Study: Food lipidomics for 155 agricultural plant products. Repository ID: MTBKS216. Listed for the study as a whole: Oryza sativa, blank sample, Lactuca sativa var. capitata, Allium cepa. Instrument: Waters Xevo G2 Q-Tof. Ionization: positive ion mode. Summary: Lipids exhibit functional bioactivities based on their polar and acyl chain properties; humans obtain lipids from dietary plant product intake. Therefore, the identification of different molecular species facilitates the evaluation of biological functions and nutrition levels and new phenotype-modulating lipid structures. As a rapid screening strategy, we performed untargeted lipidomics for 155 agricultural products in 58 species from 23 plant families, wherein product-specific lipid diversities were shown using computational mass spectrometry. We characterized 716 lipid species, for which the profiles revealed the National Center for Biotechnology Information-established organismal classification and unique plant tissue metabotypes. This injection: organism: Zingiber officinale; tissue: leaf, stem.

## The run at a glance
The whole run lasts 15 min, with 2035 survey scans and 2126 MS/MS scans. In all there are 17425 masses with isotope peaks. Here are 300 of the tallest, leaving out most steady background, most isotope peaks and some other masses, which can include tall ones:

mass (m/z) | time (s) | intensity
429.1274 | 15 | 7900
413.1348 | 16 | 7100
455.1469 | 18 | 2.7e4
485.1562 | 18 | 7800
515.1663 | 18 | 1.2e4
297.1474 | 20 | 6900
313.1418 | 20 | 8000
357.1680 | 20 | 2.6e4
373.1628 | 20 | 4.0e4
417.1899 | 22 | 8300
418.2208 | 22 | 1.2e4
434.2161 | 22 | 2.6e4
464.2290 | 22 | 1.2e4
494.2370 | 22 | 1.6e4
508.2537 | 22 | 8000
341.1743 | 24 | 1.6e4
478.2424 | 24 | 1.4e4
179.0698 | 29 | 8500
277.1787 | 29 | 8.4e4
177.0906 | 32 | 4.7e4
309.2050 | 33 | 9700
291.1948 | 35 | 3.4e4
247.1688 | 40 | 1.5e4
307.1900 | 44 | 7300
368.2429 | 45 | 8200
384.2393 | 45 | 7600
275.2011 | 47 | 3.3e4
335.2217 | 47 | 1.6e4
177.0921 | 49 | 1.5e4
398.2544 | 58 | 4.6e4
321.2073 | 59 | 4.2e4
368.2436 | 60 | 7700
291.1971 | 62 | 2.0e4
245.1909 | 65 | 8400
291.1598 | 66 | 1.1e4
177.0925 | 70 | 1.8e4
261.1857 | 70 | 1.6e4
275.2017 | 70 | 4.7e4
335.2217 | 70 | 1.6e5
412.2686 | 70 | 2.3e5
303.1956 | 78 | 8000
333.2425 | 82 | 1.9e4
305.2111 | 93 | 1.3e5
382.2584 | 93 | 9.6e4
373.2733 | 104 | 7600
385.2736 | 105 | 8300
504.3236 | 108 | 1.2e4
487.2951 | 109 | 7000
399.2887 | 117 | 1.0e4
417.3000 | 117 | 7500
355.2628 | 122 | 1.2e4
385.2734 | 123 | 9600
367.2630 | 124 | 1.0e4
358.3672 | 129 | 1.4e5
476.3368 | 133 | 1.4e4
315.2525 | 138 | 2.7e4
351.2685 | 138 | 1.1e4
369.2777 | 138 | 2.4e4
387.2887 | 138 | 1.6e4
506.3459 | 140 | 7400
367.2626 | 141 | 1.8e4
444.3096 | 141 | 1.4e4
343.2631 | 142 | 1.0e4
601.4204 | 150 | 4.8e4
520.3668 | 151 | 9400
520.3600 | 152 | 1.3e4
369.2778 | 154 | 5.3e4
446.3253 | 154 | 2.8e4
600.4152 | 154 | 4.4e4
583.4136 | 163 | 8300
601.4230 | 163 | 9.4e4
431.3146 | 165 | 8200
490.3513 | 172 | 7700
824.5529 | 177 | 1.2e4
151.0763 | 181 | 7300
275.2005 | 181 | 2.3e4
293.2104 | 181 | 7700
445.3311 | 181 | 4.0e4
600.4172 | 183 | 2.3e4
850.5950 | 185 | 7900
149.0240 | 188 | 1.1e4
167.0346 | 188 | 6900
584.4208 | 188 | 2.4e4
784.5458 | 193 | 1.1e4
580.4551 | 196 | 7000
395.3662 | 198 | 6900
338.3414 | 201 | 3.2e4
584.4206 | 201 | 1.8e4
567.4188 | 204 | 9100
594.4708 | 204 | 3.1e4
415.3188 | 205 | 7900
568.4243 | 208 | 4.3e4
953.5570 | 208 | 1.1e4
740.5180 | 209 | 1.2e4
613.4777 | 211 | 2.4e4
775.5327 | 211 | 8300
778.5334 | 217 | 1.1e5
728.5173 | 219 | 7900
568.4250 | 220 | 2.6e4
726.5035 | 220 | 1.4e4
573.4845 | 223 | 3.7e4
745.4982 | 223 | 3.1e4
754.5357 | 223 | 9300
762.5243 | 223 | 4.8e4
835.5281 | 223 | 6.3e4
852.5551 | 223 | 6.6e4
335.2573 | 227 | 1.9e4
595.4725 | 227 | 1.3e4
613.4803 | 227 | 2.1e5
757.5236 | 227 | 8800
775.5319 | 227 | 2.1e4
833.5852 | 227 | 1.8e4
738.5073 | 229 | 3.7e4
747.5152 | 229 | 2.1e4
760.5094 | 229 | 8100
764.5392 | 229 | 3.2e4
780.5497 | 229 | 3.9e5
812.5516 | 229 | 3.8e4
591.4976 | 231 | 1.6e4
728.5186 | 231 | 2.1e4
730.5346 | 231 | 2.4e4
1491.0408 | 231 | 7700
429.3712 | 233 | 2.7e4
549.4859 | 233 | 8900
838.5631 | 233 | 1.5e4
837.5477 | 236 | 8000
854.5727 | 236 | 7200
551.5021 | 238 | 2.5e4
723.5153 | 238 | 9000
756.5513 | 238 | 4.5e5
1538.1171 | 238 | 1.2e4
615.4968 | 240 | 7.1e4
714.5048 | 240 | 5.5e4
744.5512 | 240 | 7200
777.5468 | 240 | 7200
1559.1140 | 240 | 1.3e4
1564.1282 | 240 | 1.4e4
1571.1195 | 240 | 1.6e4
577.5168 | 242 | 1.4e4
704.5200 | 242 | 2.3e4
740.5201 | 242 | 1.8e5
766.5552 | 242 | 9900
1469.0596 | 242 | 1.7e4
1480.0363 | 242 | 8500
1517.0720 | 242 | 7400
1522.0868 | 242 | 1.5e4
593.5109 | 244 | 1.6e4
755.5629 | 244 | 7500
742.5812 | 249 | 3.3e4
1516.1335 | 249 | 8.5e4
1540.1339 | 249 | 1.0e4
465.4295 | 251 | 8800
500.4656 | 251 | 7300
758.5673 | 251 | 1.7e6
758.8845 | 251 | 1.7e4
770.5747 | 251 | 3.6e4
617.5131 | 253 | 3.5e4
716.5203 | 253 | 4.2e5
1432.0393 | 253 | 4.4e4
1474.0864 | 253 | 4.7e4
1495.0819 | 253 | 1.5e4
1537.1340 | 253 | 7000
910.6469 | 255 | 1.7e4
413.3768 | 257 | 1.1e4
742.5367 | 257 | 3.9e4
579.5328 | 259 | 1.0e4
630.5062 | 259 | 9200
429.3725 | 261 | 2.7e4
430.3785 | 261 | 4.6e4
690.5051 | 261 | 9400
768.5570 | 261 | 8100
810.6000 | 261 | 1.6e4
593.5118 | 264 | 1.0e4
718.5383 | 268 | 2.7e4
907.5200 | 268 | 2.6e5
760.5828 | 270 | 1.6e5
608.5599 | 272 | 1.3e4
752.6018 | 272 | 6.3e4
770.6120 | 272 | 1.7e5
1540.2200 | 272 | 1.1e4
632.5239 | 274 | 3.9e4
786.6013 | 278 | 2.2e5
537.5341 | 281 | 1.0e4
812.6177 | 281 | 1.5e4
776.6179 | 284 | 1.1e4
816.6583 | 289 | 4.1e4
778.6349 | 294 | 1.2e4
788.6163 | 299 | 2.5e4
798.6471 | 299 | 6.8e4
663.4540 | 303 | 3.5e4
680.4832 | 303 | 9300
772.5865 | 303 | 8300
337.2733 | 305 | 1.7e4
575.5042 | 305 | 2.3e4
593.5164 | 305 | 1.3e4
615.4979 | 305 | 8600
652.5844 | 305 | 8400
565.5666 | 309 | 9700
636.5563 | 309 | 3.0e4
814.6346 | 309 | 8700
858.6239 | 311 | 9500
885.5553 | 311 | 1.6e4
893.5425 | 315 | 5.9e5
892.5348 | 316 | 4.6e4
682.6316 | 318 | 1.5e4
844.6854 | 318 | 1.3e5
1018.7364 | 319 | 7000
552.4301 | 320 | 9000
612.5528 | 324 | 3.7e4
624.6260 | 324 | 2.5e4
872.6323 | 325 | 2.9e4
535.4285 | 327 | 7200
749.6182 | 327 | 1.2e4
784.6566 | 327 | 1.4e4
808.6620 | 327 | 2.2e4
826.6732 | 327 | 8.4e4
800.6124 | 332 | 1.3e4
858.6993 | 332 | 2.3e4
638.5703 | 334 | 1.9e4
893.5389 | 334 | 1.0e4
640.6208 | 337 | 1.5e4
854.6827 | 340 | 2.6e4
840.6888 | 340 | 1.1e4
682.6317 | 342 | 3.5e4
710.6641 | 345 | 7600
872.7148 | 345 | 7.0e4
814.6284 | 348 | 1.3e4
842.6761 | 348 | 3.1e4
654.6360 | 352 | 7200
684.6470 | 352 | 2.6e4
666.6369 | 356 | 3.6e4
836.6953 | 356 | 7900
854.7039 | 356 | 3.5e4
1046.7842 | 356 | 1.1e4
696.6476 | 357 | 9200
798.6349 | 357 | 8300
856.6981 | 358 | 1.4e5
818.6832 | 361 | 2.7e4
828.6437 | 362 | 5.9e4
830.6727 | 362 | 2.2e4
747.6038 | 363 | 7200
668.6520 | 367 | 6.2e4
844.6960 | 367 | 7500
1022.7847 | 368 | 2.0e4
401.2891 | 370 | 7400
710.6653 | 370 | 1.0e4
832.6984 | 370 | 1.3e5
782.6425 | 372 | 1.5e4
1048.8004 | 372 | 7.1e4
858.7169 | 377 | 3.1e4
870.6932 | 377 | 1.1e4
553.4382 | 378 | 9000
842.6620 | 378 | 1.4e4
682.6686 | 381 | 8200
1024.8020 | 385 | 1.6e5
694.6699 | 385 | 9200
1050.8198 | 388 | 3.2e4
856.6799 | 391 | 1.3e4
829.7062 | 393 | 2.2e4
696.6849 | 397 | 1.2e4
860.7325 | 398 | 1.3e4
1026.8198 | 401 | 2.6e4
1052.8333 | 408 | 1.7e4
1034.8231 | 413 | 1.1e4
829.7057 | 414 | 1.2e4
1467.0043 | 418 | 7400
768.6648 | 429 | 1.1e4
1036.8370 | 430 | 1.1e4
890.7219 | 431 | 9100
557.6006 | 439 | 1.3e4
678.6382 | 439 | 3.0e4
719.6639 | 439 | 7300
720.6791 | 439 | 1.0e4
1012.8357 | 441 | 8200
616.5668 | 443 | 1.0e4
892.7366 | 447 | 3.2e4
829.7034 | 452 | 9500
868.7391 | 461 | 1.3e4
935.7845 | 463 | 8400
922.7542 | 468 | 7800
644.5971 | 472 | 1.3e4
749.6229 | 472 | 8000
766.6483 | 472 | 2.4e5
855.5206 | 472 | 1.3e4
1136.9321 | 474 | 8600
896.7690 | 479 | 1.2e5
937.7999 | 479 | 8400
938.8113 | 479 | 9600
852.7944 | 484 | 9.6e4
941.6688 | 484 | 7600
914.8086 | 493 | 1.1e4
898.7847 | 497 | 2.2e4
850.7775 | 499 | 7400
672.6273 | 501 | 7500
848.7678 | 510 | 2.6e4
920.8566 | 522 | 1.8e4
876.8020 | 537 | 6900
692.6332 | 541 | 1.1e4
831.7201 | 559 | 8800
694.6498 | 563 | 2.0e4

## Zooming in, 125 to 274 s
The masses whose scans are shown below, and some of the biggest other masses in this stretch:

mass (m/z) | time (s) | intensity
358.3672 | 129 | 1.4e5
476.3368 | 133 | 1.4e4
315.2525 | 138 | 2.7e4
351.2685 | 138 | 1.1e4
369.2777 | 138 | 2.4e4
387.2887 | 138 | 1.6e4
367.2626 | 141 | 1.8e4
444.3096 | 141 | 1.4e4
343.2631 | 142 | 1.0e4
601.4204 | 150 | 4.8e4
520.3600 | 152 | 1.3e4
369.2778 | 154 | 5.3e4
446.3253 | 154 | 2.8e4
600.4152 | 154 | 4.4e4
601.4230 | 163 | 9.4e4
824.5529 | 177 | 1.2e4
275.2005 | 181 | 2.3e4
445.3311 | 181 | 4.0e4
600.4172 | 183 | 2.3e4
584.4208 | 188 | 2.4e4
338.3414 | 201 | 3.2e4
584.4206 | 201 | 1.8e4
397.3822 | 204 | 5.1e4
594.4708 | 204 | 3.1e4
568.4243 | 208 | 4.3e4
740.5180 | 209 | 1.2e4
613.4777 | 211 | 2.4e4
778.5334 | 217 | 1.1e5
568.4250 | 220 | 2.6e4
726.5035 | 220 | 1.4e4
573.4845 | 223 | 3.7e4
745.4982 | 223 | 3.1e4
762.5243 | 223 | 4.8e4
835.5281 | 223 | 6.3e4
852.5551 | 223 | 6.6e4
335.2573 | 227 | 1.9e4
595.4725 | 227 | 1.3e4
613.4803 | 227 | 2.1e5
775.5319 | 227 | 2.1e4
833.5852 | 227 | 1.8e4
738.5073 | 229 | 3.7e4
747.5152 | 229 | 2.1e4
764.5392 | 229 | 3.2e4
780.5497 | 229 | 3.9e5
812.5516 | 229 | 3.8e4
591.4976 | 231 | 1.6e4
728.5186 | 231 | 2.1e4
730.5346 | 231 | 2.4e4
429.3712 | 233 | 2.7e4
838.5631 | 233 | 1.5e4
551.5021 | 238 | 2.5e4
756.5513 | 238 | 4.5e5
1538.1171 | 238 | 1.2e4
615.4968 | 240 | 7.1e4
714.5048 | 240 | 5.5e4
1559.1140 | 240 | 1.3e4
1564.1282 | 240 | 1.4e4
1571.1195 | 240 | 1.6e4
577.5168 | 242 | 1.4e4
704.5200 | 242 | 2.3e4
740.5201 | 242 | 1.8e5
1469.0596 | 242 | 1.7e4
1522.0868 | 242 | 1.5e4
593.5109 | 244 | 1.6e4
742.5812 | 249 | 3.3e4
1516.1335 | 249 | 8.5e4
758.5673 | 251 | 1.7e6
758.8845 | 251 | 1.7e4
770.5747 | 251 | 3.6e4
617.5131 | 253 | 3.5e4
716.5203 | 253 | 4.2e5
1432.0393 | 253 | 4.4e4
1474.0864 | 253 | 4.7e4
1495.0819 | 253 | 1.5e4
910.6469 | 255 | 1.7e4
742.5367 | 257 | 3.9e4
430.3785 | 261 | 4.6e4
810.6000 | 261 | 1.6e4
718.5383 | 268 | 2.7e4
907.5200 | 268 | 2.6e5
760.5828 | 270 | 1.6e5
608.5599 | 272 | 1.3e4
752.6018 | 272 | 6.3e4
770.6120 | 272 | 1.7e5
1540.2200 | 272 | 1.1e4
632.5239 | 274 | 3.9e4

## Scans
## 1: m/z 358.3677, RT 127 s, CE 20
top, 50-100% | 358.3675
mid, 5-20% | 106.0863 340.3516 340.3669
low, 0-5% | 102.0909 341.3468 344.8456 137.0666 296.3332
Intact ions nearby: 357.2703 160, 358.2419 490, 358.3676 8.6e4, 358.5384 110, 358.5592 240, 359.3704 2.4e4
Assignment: Ion formula C22H48NO2+; adduct and structure open.

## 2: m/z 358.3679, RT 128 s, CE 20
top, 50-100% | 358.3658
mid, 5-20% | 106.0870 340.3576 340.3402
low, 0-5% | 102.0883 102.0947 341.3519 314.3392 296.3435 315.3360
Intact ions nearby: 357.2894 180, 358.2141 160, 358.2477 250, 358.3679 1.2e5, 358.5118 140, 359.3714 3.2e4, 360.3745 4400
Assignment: Ion formula C22H48NO2+; adduct and structure open.
Assigned peaks:
- 340.3576 = C22H46NO+ (H2O lost)
- 358.3658 = C22H48NO2+ precursor

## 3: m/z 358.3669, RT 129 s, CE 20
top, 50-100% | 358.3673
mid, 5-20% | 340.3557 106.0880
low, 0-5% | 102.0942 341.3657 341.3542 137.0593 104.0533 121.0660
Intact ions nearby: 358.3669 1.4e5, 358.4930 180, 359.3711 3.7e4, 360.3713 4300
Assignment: Ion formula C22H48NO2+; adduct and structure open.

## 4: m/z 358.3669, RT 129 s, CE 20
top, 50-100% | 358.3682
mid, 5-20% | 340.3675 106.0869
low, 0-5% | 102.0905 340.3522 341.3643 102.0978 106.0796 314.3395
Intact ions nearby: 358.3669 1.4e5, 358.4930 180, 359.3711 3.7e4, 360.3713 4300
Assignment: Tentative composition C22H48NO2+.

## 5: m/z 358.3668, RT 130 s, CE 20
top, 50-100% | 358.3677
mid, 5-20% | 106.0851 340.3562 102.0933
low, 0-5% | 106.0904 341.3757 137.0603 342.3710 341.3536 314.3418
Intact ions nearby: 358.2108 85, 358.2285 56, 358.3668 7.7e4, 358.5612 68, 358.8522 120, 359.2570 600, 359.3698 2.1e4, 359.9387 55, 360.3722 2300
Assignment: Ion formula C22H48NO2+; adduct and structure open.

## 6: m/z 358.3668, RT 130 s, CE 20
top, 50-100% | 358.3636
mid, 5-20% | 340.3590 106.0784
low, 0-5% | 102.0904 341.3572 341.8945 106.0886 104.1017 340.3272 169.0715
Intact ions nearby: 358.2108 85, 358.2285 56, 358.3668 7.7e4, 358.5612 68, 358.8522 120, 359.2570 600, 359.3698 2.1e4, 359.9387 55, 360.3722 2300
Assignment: Formula candidates: C22H48NO2+, score 0.91. If right, neutral C22H47NO2, [M+H]+. If C22H48NO2+: assigned ions: 340.3590 C22H46NO+, 102.0904 C5H12NO+.

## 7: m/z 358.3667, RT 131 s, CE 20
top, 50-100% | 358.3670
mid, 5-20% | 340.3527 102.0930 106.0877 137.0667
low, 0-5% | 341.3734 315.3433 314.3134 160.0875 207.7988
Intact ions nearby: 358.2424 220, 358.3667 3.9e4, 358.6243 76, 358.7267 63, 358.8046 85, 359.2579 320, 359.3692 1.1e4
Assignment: Ion formula C22H48NO2+; adduct and structure open. This scan alone may not settle the call.

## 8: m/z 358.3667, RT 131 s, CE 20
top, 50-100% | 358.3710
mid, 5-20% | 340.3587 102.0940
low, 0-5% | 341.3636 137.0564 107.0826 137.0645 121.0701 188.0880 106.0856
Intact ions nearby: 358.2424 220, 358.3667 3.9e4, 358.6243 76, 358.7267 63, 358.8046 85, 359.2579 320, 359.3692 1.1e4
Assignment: Neutral losses: H2O to 340.3587. Fragments with one fitting formula: 106.0856 C4H12NO2+.

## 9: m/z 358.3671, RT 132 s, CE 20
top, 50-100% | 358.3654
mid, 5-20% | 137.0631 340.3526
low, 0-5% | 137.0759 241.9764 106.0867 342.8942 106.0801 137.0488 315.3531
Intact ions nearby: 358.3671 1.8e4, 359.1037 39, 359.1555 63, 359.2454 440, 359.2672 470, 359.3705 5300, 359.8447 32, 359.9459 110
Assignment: Ion formula C22H48NO2+; adduct and structure open. This scan alone may not settle the call.

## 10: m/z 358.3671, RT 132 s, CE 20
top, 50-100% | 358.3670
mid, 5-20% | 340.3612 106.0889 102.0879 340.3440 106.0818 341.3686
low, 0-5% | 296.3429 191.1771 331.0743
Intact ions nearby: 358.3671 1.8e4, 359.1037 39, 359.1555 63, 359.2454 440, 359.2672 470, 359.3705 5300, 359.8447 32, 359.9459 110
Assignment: Tentative composition C22H48NO2+.

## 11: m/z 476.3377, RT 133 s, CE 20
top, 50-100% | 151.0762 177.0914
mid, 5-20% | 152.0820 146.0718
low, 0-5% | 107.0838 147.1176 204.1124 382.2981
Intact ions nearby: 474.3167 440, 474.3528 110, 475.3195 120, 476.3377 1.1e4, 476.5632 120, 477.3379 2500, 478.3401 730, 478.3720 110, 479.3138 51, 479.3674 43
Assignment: C28H46NO5+; most likely C28H42O5 as [M+NH4]+. No structure assigned.
Assigned peaks:
- 151.0762 = C9H11O2+
- 177.0914 = C11H13O2+

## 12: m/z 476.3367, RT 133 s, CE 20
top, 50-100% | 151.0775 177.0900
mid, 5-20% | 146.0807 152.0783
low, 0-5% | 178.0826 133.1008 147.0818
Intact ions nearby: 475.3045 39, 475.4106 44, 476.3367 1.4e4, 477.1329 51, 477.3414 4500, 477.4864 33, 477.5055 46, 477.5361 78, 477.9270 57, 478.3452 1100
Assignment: C28H46NO5+; most likely C28H42O5 as [M+NH4]+. No structure assigned. Much of the strong signal is not assigned to this ion.

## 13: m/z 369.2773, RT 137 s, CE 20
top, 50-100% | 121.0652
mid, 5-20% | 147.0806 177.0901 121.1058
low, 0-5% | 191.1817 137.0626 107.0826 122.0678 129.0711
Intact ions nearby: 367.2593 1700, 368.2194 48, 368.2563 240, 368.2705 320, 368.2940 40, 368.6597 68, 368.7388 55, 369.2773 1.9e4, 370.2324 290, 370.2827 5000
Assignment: Tentative composition C25H37O2+.
Possible structures for C25H36O2 [M+H]+ (probability):
- CCCCCCC1CC2C(CCC3(C)C(=O)CCC23)C2(C)C=CC(=O)C=C12: 10%
- none of these: 90%
Assigned peaks:
- 121.0652 = C8H9O+
- 147.0806 = C10H11O+
- 177.0901 = C11H13O2+

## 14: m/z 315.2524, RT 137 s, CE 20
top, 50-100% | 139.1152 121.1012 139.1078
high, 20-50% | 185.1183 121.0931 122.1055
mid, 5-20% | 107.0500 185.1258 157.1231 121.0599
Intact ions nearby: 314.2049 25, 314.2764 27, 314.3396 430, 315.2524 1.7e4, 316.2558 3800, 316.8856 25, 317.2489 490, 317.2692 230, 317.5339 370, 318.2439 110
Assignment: Ion formula C18H35O4+; adduct and structure open. Much of the strong signal is not assigned to this ion.

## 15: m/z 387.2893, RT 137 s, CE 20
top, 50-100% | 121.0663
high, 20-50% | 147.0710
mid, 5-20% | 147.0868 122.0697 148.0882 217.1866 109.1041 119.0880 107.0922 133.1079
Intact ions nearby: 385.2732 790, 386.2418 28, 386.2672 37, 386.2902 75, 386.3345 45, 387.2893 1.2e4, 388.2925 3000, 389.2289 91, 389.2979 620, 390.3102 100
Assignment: Tentative composition C25H39O3+. Much of the strong signal is not assigned to this ion.

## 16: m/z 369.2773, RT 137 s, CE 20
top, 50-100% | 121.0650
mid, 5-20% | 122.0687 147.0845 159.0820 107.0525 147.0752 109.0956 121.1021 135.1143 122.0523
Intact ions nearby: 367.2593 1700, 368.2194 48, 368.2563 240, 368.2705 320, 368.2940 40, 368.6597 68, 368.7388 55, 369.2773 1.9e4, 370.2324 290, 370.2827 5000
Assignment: Tentative composition C25H37O2+.
Assigned peaks:
- 121.0650 = C8H9O+
- 121.1021 = C9H13+

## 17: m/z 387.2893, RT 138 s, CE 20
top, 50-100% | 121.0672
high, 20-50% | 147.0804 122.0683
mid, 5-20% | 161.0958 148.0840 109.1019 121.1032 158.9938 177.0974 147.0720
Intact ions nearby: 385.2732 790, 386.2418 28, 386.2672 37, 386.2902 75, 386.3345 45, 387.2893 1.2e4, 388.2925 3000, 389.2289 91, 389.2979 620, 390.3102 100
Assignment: Tentative composition C25H39O3+. Much of the strong signal is not assigned to this ion.

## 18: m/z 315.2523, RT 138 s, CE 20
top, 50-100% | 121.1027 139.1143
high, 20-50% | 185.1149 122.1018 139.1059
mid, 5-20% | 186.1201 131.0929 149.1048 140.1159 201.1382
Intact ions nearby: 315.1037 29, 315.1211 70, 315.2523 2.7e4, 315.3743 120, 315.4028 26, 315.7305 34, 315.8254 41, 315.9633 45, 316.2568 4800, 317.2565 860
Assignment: Ion formula C18H35O4+; adduct and structure open. This scan alone may not settle the call. Much of the strong signal is not assigned to this ion.

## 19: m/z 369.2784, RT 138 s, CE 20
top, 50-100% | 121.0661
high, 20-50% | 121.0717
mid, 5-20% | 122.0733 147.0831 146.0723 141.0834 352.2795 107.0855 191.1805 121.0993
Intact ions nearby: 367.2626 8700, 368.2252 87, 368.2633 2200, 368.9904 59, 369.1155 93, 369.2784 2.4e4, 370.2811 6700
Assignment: Tentative composition C25H37O2+.

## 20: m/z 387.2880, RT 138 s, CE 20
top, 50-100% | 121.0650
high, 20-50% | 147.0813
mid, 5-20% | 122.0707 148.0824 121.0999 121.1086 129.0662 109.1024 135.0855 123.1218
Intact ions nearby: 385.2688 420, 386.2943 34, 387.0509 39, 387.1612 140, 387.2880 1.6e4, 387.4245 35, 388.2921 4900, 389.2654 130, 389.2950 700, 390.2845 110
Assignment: Ion formula C25H39O3+; adduct and structure open.
Assigned peaks:
- 121.0650 = C8H9O+
- 147.0813 = C10H11O+

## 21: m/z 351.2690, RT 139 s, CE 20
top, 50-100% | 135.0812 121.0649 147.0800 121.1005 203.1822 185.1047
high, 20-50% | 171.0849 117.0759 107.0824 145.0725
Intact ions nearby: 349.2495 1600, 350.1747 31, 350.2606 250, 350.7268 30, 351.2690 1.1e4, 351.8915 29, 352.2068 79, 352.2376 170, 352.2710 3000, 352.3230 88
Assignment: Tentative composition C25H35O+. Another ion of the same compound would help confirm this. Much of the strong signal is not assigned to this ion.

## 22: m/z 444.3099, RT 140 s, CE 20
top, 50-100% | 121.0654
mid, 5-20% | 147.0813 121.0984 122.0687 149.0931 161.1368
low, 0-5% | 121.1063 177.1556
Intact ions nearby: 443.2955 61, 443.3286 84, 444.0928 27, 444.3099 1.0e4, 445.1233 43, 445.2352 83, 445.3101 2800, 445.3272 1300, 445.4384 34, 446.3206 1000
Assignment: Ion formula C27H42NO4+; adduct and structure open.
Assigned peaks:
- 121.0654 = C8H9O+
- 147.0813 = C10H11O+

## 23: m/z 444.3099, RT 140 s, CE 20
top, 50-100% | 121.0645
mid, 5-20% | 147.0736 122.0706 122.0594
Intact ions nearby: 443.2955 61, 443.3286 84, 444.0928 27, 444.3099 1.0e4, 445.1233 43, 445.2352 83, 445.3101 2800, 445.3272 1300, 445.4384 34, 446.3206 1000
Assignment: Tentative composition C27H42NO4+. This scan alone may not settle the call.
Assigned peaks:
- 121.0645 = C8H9O+
- 122.0594 = C7H8NO+

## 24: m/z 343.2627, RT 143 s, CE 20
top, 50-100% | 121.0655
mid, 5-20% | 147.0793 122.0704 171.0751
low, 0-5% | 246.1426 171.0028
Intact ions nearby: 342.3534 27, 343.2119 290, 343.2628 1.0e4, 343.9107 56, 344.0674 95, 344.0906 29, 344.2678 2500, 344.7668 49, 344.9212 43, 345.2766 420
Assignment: Tentative composition C23H35O2+.
Assigned peaks:
- 121.0655 = C8H9O+

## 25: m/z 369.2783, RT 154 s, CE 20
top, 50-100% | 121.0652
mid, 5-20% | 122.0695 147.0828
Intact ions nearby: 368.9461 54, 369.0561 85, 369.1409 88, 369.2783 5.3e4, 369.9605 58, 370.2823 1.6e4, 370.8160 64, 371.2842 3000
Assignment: Formula candidates: C25H37O2+, score 0.67. Fragments with one fitting formula: 121.0652 C8H9O+.

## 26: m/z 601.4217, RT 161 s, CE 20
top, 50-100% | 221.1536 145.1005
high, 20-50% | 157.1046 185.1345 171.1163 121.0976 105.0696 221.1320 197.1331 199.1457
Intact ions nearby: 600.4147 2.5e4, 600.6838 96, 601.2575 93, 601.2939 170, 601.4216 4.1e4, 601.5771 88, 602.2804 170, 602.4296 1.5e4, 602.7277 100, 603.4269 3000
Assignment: Ion formula C40H57O4+; adduct and structure open.
Assigned peaks:
- 105.0696 = C8H9+
- 145.1005 = C11H13+
- 171.1163 = C13H15+
- 197.1331 = C15H17+
- 221.1320 = C17H17+
- 221.1536 = C14H21O2+

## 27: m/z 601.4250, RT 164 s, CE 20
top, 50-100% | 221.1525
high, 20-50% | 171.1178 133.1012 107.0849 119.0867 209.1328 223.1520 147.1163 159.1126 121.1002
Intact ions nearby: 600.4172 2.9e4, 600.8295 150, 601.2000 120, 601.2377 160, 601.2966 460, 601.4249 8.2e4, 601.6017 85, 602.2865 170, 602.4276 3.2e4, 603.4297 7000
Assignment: Ion formula C40H57O4+; adduct and structure open. Likely class: Prenol lipids.
Assigned peaks:
- 107.0849 = C8H11+
- 121.1002 = C9H13+
- 133.1012 = C10H13+
- 147.1163 = C11H15+
- 171.1178 = C13H15+
- 209.1328 = C16H17+
- 221.1525 = C14H21O2+

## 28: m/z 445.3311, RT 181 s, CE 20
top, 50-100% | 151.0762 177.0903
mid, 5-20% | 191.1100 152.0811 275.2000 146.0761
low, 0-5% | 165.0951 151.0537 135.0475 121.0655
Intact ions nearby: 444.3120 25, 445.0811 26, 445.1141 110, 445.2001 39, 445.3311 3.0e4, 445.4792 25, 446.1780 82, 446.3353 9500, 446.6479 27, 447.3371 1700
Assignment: [M+H]+ of C28H44O4; best candidate, uncertain: CCCCCC1CC(CCc2ccc(OC)c(OC)c2)OC(C=C(C)CCC=C(C)C)O1.
Possible structures for C28H44O4 [M+H]+ (probability):
- CCCCCC1CC(CCc2ccc(OC)c(OC)c2)OC(C=C(C)CCC=C(C)C)O1: 65%
- none of these: 35%
Assigned peaks:
- 151.0537 = C12H7+
- 151.0762 = C9H11O2+
- 177.0903 = C11H13O2+
- 275.2000 = C18H27O2+

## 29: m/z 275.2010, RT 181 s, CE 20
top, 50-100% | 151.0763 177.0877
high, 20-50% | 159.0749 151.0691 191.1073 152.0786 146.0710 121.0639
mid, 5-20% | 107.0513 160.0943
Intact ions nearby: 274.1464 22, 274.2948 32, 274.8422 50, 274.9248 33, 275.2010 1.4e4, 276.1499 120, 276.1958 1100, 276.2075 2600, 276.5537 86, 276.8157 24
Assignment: Tentative composition C18H27O2+. Much of the strong signal is not assigned to this ion.

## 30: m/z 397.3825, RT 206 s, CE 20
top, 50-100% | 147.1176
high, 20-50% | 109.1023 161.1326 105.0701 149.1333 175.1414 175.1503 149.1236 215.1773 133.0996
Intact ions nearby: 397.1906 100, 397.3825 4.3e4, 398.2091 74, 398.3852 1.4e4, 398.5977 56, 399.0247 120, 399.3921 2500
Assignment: Ion formula C29H49+; adduct and structure open.
Assigned peaks:
- 105.0701 = C8H9+
- 109.1023 = C8H13+
- 147.1176 = C11H15+
- 149.1333 = C11H17+
- 161.1326 = C12H17+

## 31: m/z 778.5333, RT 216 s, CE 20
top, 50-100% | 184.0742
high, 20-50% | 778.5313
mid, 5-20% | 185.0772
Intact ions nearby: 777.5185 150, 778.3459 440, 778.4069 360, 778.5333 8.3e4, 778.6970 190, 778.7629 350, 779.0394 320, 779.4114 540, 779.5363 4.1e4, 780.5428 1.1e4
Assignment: C44H77NO8P+; most likely C44H76NO8P as [M+H]+. No structure assigned.
Assigned peaks:
- 184.0742 = C5H15NO4P+
- 778.5313 = C44H77NO8P+ precursor

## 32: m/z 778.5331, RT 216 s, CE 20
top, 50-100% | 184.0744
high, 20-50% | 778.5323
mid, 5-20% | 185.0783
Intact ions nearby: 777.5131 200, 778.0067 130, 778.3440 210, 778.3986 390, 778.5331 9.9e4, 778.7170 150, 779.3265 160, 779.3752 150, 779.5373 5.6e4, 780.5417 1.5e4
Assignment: C44H77NO8P+; most likely C44H76NO8P as [M+H]+. No structure assigned. Likely class: Glycerophospholipids.
Assigned peaks:
- 184.0744 = C5H15NO4P+
- 778.5323 = C44H77NO8P+ precursor

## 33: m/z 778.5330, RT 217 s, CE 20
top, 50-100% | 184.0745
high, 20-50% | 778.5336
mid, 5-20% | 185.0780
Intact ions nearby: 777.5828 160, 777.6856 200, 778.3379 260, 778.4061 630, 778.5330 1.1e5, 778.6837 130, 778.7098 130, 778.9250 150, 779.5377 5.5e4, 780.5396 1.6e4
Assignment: C44H77NO8P+; most likely C44H76NO8P as [M+H]+. No structure assigned.

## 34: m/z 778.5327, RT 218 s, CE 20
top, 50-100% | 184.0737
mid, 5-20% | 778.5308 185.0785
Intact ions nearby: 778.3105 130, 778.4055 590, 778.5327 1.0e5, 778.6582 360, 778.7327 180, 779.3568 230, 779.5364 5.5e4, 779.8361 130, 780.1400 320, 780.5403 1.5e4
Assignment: C44H77NO8P+; most likely C44H76NO8P as [M+H]+. No structure assigned.
Assigned peaks:
- 184.0737 = C5H15NO4P+
- 778.5308 = C44H77NO8P+ precursor

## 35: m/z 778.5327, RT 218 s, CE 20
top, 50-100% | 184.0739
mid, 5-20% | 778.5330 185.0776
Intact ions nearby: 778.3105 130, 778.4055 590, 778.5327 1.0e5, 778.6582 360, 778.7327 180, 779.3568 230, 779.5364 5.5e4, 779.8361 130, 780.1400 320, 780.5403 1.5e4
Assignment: C44H77NO8P+; most likely C44H76NO8P as [M+H]+. No structure assigned.
Assigned peaks:
- 184.0739 = C5H15NO4P+
- 778.5330 = C44H77NO8P+ precursor

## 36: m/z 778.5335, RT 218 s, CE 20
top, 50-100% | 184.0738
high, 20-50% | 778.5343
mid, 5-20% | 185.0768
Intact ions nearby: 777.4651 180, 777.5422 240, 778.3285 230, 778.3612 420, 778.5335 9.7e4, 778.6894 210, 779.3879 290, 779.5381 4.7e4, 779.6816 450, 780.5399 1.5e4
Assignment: C44H77NO8P+; most likely C44H76NO8P as [M+H]+. No structure assigned.
Assigned peaks:
- 184.0738 = C5H15NO4P+
- 778.5343 = C44H77NO8P+ precursor

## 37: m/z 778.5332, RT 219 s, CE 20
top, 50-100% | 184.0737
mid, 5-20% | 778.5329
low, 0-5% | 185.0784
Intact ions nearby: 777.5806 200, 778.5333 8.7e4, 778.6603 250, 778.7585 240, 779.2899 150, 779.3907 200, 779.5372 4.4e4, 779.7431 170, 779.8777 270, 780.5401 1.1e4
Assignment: C44H77NO8P+; most likely C44H76NO8P as [M+H]+. No structure assigned.
Assigned peaks:
- 184.0737 = C5H15NO4P+
- 778.5329 = C44H77NO8P+ precursor

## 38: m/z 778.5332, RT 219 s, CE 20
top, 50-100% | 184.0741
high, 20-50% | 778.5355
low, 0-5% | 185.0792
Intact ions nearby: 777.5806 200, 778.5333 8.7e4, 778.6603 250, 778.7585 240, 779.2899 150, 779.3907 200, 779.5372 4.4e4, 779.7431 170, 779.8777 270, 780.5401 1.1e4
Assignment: C44H77NO8P+; most likely C44H76NO8P as [M+H]+. No structure assigned.
Assigned peaks:
- 184.0741 = C5H15NO4P+
- 778.5355 = C44H77NO8P+ precursor

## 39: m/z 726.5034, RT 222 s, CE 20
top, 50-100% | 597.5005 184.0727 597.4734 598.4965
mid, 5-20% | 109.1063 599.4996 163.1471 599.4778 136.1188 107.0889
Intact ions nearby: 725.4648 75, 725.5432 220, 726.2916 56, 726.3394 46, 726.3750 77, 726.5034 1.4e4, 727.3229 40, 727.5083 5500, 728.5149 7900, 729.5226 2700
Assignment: Level 3: PC 32:4 | C40H72NO8P | [M+H]+.
Assigned peaks:
- 163.1471 = C12H19+
- 184.0727 = C5H15NO4P+
- 597.5005 = C36H70O4P+
- 598.4965 = C35H69NO4P+

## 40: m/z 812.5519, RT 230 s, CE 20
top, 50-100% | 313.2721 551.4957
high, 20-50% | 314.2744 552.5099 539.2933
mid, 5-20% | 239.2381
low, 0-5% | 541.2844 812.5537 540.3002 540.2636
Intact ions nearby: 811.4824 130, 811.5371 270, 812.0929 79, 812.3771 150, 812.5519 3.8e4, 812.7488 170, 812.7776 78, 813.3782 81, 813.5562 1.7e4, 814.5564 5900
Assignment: Ion formula C41H82NO12S+; adduct and structure open.
Assigned peaks:
- 239.2381 = C16H31O+
- 313.2721 = C19H37O3+
- 540.3002 = C24H46NO12+
- 812.5537 = C41H82NO12S+ precursor

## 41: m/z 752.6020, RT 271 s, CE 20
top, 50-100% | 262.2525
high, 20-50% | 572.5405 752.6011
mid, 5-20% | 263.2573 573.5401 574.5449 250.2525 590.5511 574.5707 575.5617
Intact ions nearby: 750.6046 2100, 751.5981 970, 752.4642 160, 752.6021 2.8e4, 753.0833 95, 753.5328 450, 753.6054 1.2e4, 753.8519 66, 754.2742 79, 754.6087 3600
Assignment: Ion formula C44H82NO8+; adduct and structure open. Likely class: Sphingolipids.
Assigned peaks:
- 250.2525 = C17H32N+
- 262.2525 = C18H32N+
- 572.5405 = C38H70NO2+
- 573.5401 = C42H69+
- 590.5511 = C38H72NO3+
- 752.6011 = C44H82NO8+ precursor

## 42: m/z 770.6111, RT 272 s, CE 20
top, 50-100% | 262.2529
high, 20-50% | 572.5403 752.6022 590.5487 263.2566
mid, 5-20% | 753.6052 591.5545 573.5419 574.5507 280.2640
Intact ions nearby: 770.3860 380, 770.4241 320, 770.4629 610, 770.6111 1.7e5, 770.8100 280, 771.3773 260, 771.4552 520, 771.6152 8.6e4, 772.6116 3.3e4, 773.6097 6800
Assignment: [M+H]+ of HexCer 38:2;O3, C44H83NO9.
Assigned peaks:
- 262.2529 = C18H32N+
- 280.2640 = C18H34NO+
- 572.5403 = C38H70NO2+
- 574.5507 = C42H70+•
- 590.5487 = C38H72NO3+
- 752.6022 = C44H82NO8+ (H2O lost)

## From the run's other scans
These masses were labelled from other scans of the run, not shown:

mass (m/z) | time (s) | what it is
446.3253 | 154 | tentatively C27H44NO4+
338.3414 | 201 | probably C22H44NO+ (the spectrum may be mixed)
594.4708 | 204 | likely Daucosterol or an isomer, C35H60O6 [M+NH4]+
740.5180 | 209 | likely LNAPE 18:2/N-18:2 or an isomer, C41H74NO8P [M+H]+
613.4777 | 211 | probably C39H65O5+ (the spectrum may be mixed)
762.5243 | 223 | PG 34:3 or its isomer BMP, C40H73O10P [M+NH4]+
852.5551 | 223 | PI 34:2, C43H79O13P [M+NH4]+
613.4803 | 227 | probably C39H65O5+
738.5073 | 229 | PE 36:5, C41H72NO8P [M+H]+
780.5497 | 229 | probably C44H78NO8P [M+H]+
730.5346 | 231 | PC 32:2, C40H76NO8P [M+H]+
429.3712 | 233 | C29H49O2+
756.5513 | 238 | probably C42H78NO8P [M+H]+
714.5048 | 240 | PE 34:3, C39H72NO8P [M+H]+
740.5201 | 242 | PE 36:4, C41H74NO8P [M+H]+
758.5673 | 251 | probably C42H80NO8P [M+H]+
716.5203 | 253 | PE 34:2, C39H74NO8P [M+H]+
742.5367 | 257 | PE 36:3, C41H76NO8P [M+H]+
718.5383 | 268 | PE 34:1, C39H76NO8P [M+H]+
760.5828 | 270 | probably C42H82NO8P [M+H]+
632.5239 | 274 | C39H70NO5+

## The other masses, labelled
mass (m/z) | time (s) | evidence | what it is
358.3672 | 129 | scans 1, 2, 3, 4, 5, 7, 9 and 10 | probably C22H48NO2+
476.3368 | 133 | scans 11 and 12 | probably C28H42O5 [M+NH4]+
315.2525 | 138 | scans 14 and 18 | probably C18H35O4+ (the spectrum may be mixed)
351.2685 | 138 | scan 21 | tentatively C25H35O+ (the spectrum may be mixed)
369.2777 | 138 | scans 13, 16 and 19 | tentatively C25H37O2+
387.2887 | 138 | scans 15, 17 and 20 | tentatively C25H39O3+ (the spectrum may be mixed)
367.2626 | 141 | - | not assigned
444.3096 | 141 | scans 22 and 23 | C27H42NO4+
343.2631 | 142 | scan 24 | tentatively C23H35O2+
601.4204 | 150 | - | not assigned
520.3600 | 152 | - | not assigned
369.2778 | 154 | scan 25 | not assigned
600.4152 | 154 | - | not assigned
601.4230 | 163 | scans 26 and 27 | C40H57O4+
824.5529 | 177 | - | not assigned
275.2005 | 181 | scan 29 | tentatively C18H27O2+ (the spectrum may be mixed)
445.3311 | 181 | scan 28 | tentatively CCCCCC1CC(CCc2ccc(OC)c(OC)c2)OC(C=C(C)CCC=C(C)C)O1, C28H44O4 [M+H]+
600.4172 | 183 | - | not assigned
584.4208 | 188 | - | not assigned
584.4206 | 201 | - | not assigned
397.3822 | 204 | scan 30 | C29H49+
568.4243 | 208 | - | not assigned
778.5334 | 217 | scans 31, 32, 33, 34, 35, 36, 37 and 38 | probably C44H76NO8P [M+H]+
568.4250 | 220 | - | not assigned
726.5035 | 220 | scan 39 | PC 32:4, C40H72NO8P [M+H]+
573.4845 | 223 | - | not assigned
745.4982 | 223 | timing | probably [M+H]+ of the molecule that gives 762.5243 (PG 34:3 or its isomer BMP)
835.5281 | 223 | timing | probably [M+H]+ of the molecule that gives 852.5551 (PI 34:2)
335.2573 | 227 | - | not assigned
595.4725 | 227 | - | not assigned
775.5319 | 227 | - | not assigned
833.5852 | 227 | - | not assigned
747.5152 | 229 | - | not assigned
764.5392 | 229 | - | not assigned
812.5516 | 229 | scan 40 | C41H82NO12S+
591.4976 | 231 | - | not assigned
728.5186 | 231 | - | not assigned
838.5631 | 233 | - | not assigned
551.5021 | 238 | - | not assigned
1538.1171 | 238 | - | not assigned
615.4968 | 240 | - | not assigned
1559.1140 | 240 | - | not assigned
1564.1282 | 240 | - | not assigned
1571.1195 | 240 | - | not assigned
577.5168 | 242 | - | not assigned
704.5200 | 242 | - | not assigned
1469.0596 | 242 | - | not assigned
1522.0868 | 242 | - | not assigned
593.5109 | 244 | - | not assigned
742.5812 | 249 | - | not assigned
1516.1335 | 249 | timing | probably [2M+H]+ of the molecule that gives 758.5673 (C42H80NO8P)
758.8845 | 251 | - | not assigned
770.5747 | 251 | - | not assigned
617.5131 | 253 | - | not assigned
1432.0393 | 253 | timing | probably [2M+H]+ of the molecule that gives 716.5203 (PE 34:2)
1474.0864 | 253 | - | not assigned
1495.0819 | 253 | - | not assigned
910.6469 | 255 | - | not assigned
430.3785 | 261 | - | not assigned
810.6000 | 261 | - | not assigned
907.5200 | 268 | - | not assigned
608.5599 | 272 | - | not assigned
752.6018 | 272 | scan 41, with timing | probably [M+H-H2O]+ of the molecule that gives 770.6120 (HexCer 38:2;O3)
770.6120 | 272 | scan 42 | HexCer 38:2;O3, C44H83NO9 [M+H]+
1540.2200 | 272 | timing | probably [2M+H]+ of the molecule that gives 770.6120 (HexCer 38:2;O3)

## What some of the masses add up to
- At 223 s, 2 masses probably come from one molecule, PI 34:2 (C43H79O13P): 852.5551 [M+NH4]+ and 835.5281 [M+H]+.
- At 223 s, 2 masses probably come from one molecule, PG 34:3 or its isomer BMP (C40H73O10P): 762.5243 [M+NH4]+ and 745.4982 [M+H]+.
- At 251 s, 2 masses probably come from one molecule, C42H80NO8P: 758.5673 [M+H]+ and 1516.1335 [2M+H]+.
- At 253 s, 2 masses probably come from one molecule, PE 34:2 (C39H74NO8P): 716.5203 [M+H]+ and 1432.0393 [2M+H]+.
- At 272 s, 3 masses probably come from one molecule, HexCer 38:2;O3 (C44H83NO9): 770.6120 [M+H]+, 752.6018 [M+H-H2O]+ and 1540.2200 [2M+H]+.